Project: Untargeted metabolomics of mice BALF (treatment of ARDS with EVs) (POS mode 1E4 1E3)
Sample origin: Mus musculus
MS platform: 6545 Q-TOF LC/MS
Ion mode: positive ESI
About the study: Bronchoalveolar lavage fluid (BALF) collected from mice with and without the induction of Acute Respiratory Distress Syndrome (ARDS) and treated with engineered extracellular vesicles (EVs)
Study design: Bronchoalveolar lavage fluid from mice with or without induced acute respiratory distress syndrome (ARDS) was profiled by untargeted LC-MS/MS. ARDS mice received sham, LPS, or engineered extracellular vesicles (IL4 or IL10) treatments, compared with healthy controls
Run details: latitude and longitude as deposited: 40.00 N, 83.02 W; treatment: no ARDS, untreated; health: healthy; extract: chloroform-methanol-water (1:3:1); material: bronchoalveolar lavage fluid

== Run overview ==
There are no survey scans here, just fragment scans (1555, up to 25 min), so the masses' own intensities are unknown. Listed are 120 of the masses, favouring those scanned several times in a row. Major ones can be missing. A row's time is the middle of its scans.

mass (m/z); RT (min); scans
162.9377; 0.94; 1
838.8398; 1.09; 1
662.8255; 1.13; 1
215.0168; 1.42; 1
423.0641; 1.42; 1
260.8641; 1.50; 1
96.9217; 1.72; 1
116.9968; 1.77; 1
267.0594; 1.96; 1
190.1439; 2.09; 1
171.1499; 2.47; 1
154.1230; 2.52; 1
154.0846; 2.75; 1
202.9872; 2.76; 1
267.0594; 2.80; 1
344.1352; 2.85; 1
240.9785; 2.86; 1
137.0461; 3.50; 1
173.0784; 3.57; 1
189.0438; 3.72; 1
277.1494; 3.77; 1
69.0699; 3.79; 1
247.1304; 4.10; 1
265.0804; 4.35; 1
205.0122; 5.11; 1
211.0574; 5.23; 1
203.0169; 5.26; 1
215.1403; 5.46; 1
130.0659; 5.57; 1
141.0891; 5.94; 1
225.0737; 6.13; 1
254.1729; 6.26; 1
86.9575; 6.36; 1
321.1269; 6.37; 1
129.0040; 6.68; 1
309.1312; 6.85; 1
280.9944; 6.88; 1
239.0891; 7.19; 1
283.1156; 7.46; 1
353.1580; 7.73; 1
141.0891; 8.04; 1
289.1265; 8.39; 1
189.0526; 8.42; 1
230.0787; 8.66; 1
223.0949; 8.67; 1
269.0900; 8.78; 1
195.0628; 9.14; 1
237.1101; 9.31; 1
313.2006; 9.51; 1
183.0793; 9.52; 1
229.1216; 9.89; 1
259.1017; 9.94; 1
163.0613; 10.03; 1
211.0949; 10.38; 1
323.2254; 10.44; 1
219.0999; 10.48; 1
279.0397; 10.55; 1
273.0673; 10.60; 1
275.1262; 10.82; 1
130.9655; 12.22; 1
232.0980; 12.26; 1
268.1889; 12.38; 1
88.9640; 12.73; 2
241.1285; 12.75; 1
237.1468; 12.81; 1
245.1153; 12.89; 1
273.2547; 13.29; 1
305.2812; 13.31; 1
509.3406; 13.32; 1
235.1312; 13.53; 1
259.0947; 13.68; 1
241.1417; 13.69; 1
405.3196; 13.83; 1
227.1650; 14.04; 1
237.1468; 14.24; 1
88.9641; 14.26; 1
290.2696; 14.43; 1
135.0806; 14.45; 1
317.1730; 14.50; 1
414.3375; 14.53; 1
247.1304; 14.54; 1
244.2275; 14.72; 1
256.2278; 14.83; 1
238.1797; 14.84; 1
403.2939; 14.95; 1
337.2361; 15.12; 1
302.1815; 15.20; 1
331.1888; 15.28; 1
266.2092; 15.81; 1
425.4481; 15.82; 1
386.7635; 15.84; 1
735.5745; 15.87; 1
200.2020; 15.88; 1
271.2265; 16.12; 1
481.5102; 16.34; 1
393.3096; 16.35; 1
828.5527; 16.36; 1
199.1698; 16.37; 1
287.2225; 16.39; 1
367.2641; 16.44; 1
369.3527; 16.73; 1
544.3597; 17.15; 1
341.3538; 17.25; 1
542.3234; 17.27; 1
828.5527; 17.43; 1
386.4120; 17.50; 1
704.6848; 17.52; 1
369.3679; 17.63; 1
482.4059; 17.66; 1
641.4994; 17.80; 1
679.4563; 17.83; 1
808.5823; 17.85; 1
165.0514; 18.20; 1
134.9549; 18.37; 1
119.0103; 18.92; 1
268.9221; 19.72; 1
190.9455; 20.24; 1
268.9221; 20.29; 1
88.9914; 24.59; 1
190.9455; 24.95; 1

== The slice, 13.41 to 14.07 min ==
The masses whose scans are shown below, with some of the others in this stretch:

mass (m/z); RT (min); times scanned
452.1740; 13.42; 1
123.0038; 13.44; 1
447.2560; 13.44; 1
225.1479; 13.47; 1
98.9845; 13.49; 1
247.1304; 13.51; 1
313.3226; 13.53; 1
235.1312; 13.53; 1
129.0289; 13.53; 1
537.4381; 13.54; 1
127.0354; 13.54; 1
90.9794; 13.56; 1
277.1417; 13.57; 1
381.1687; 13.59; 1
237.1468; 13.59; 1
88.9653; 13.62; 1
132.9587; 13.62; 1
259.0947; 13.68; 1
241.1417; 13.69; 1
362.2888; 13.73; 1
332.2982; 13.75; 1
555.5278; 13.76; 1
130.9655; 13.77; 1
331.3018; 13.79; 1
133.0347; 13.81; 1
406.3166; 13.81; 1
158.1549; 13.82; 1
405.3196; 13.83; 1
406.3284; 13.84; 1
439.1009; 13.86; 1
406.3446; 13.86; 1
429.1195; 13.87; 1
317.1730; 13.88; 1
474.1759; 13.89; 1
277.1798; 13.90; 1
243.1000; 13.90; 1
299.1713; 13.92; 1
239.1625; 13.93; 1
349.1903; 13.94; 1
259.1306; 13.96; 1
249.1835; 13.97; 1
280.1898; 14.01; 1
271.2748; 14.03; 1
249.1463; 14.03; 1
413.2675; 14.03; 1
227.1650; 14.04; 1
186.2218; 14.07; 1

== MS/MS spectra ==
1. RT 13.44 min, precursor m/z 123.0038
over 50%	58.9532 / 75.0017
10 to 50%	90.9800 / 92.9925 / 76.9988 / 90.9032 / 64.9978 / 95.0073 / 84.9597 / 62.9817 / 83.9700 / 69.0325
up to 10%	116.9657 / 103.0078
Reads as inorganic or metal-containing ion. This scan alone may not settle the call. Estimated probability 0.78.

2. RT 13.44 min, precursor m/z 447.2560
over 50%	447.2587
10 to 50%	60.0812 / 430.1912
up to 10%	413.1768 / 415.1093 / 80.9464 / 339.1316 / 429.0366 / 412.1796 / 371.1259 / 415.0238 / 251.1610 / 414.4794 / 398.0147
Unassigned.

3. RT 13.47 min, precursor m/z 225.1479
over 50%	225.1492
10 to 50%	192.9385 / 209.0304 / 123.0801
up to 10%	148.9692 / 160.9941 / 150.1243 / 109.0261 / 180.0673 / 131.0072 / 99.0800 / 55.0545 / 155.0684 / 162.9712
Not annotated.

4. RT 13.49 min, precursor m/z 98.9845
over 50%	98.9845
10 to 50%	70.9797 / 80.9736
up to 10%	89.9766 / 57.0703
Reads as inorganic or metal-containing ion. This scan alone may not settle the call. Estimated probability 0.78.

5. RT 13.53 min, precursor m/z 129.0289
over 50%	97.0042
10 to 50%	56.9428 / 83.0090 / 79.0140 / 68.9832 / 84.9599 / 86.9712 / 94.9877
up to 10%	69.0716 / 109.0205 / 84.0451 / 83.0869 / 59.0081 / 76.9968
Reads as inorganic or metal-containing ion. This scan alone may not settle the call. Estimated probability 0.78.

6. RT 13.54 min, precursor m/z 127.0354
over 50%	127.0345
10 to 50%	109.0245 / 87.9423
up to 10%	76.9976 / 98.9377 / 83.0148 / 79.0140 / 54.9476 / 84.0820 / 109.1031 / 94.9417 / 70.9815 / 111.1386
Probably not a sample metabolite as such: magnesium adduct ion, MgC3H7N2O2+. This scan alone may not settle the call. Estimated probability 0.69.

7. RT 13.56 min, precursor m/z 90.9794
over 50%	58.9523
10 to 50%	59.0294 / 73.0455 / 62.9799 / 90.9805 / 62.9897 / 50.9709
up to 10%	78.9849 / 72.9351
Reads as inorganic or metal-containing ion. Estimated probability 0.80.

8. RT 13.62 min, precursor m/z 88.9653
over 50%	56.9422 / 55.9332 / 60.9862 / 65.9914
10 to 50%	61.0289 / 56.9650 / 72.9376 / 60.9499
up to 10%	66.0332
Reads as inorganic or metal-containing ion. Estimated probability 0.65.

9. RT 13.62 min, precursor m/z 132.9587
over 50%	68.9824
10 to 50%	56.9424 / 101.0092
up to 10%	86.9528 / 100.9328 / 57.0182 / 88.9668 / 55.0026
Reads as inorganic or metal-containing ion. Estimated probability 0.80.

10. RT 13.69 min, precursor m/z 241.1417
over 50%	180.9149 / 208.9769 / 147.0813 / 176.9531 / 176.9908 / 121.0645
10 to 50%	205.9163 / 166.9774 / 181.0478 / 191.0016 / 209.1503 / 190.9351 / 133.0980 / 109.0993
Neutral losses: C5H8O4 to 109.0993.

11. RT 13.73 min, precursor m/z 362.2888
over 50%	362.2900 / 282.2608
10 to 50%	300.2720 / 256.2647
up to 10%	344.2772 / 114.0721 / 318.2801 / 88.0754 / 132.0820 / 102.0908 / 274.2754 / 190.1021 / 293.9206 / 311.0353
Neutral losses: H2O to 344.2772.

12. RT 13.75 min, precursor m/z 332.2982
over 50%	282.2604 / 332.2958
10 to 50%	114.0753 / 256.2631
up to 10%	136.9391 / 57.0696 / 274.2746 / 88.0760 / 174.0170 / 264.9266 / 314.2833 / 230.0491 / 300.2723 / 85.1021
No annotation.

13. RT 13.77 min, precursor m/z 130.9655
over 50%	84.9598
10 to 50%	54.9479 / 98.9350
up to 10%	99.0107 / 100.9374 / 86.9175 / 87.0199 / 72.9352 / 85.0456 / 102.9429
Reads as inorganic or metal-containing ion. Estimated probability 0.80.

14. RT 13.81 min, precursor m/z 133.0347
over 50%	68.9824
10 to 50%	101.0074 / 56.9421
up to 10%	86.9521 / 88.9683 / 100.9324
Probably not a sample metabolite as such: magnesium adduct ion, MgC3H9O4+. Estimated probability 0.74.

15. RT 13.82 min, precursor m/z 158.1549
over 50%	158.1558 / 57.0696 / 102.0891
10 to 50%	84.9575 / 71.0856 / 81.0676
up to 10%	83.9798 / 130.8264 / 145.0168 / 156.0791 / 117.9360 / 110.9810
Unassigned.

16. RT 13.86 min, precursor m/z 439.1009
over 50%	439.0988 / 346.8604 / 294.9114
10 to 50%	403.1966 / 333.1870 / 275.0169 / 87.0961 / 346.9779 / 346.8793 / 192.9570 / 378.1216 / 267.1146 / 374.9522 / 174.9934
Best ion formula, uncertain: C21H20NaO9+. This scan alone may not settle the call. Some main peaks are unassigned, so the spectrum may be mixed.

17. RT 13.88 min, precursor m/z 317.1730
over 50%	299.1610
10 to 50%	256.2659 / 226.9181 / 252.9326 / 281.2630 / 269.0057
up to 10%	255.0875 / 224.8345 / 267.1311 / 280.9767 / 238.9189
Best ion formula, uncertain: C17H26NaO4+.

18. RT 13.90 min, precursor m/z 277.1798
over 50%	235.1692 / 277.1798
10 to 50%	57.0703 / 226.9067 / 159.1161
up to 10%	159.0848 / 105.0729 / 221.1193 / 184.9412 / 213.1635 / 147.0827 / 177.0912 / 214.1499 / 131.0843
Best ion formula, uncertain: C17H25O3+. This scan alone may not settle the call. Estimated probability 0.89.
Peaks:
- 277.1798 precursor
- 235.1692 C15H23O2+
- 213.1635 C16H21+
- 177.0912 C11H13O2+
- 57.0703 C4H9+

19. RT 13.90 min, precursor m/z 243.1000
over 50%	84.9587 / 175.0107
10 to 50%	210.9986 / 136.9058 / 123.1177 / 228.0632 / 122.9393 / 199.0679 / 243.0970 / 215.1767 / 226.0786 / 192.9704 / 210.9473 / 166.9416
Ion formula C13H16NaO3+; adduct and structure open. Another ion of the same compound would help confirm this. Some main peaks are unassigned, so the spectrum may be mixed.

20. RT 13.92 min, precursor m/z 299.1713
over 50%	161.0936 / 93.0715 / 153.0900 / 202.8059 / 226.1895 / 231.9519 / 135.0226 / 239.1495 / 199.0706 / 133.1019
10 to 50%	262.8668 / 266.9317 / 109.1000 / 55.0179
Neutral losses: C2H4O2 to 239.1495.

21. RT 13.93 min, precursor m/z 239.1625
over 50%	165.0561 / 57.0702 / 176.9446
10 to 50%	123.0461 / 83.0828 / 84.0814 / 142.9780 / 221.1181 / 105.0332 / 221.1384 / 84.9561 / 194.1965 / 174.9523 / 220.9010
No annotation.

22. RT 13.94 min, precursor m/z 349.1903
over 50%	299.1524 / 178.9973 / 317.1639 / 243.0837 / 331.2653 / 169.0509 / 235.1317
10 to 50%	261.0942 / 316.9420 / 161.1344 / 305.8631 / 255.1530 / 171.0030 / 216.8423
Neutral losses: CH4O to 317.1639.

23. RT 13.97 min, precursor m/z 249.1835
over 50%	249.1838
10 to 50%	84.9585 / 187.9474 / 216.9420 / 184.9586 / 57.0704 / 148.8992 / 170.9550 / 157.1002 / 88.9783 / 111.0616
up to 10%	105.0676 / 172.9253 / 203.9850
Ion formula C14H26NaO2+; adduct and structure open. Another ion of the same compound would help confirm this. Some main peaks are unassigned, so the spectrum may be mixed.

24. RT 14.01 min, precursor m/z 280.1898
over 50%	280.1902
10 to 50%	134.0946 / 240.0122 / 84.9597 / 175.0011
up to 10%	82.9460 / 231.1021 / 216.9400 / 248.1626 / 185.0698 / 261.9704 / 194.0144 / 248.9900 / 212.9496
Ion formula C14H27NNaO3+; adduct and structure open. Another ion of the same compound would help confirm this.

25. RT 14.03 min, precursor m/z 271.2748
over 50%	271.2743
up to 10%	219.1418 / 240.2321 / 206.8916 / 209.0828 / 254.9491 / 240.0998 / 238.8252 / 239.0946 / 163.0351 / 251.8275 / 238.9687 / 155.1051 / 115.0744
Best ion formula, uncertain: C16H35N2O+. This scan alone may not settle the call.

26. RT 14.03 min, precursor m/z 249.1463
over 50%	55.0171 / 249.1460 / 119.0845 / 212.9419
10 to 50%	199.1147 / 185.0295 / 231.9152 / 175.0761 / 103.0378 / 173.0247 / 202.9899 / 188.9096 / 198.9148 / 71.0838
Ion formula C13H22NaO3+; adduct and structure open. Another ion of the same compound would help confirm this.

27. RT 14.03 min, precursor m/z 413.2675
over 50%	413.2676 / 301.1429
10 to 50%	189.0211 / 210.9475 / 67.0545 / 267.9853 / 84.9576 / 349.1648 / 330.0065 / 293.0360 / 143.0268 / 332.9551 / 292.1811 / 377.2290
Best ion formula, uncertain: C24H38NaO4+. Some main peaks are unassigned, so the spectrum may be mixed.

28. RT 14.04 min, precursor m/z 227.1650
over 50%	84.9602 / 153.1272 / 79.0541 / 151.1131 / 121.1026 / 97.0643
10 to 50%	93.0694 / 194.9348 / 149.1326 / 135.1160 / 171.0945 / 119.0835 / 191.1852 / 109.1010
Ion formula C13H23O3+; adduct and structure open.

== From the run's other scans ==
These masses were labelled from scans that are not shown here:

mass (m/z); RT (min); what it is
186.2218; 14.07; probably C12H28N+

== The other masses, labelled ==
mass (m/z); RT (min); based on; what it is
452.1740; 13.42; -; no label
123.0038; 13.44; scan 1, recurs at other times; probably an inorganic or metal-containing ion (perhaps background, or a peak's tail)
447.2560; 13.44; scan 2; no label
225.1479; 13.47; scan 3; no label
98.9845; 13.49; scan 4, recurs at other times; probably an inorganic or metal-containing ion (perhaps background, or a peak's tail)
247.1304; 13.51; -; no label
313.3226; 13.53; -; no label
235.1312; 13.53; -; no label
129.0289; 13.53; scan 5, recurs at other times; probably an inorganic or metal-containing ion (perhaps background, or a peak's tail)
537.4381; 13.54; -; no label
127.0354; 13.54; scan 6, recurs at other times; probably a magnesium adduct ion (perhaps background, or a peak's tail)
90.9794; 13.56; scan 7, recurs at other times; probably an inorganic or metal-containing ion (perhaps background, or a peak's tail)
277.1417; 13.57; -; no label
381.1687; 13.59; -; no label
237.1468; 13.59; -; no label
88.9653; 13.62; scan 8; probably an inorganic or metal-containing ion
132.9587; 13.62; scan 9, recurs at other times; probably an inorganic or metal-containing ion (perhaps background, or a peak's tail)
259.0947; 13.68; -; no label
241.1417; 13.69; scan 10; no label
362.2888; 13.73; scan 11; no label
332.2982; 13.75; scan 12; no label
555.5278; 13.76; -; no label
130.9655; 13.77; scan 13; probably an inorganic or metal-containing ion
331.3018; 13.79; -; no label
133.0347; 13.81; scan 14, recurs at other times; probably a magnesium adduct ion (perhaps background, or a peak's tail)
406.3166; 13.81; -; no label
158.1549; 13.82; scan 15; no label
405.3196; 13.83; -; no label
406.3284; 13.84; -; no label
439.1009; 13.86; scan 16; tentatively C21H20NaO9+ (the spectrum may be mixed)
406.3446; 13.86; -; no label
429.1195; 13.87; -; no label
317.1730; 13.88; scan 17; tentatively C17H26NaO4+
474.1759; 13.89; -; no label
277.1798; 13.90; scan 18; tentatively C17H25O3+
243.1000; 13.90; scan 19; probably C13H16NaO3+ (the spectrum may be mixed)
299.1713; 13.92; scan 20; no label
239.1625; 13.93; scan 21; no label
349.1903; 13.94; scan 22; no label
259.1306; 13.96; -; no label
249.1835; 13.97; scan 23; probably C14H26NaO2+ (the spectrum may be mixed)
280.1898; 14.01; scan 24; probably C14H27NNaO3+
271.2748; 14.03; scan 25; tentatively C16H35N2O+
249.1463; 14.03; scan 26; probably C13H22NaO3+
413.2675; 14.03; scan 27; tentatively C24H38NaO4+ (the spectrum may be mixed)
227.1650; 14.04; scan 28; probably C13H23O3+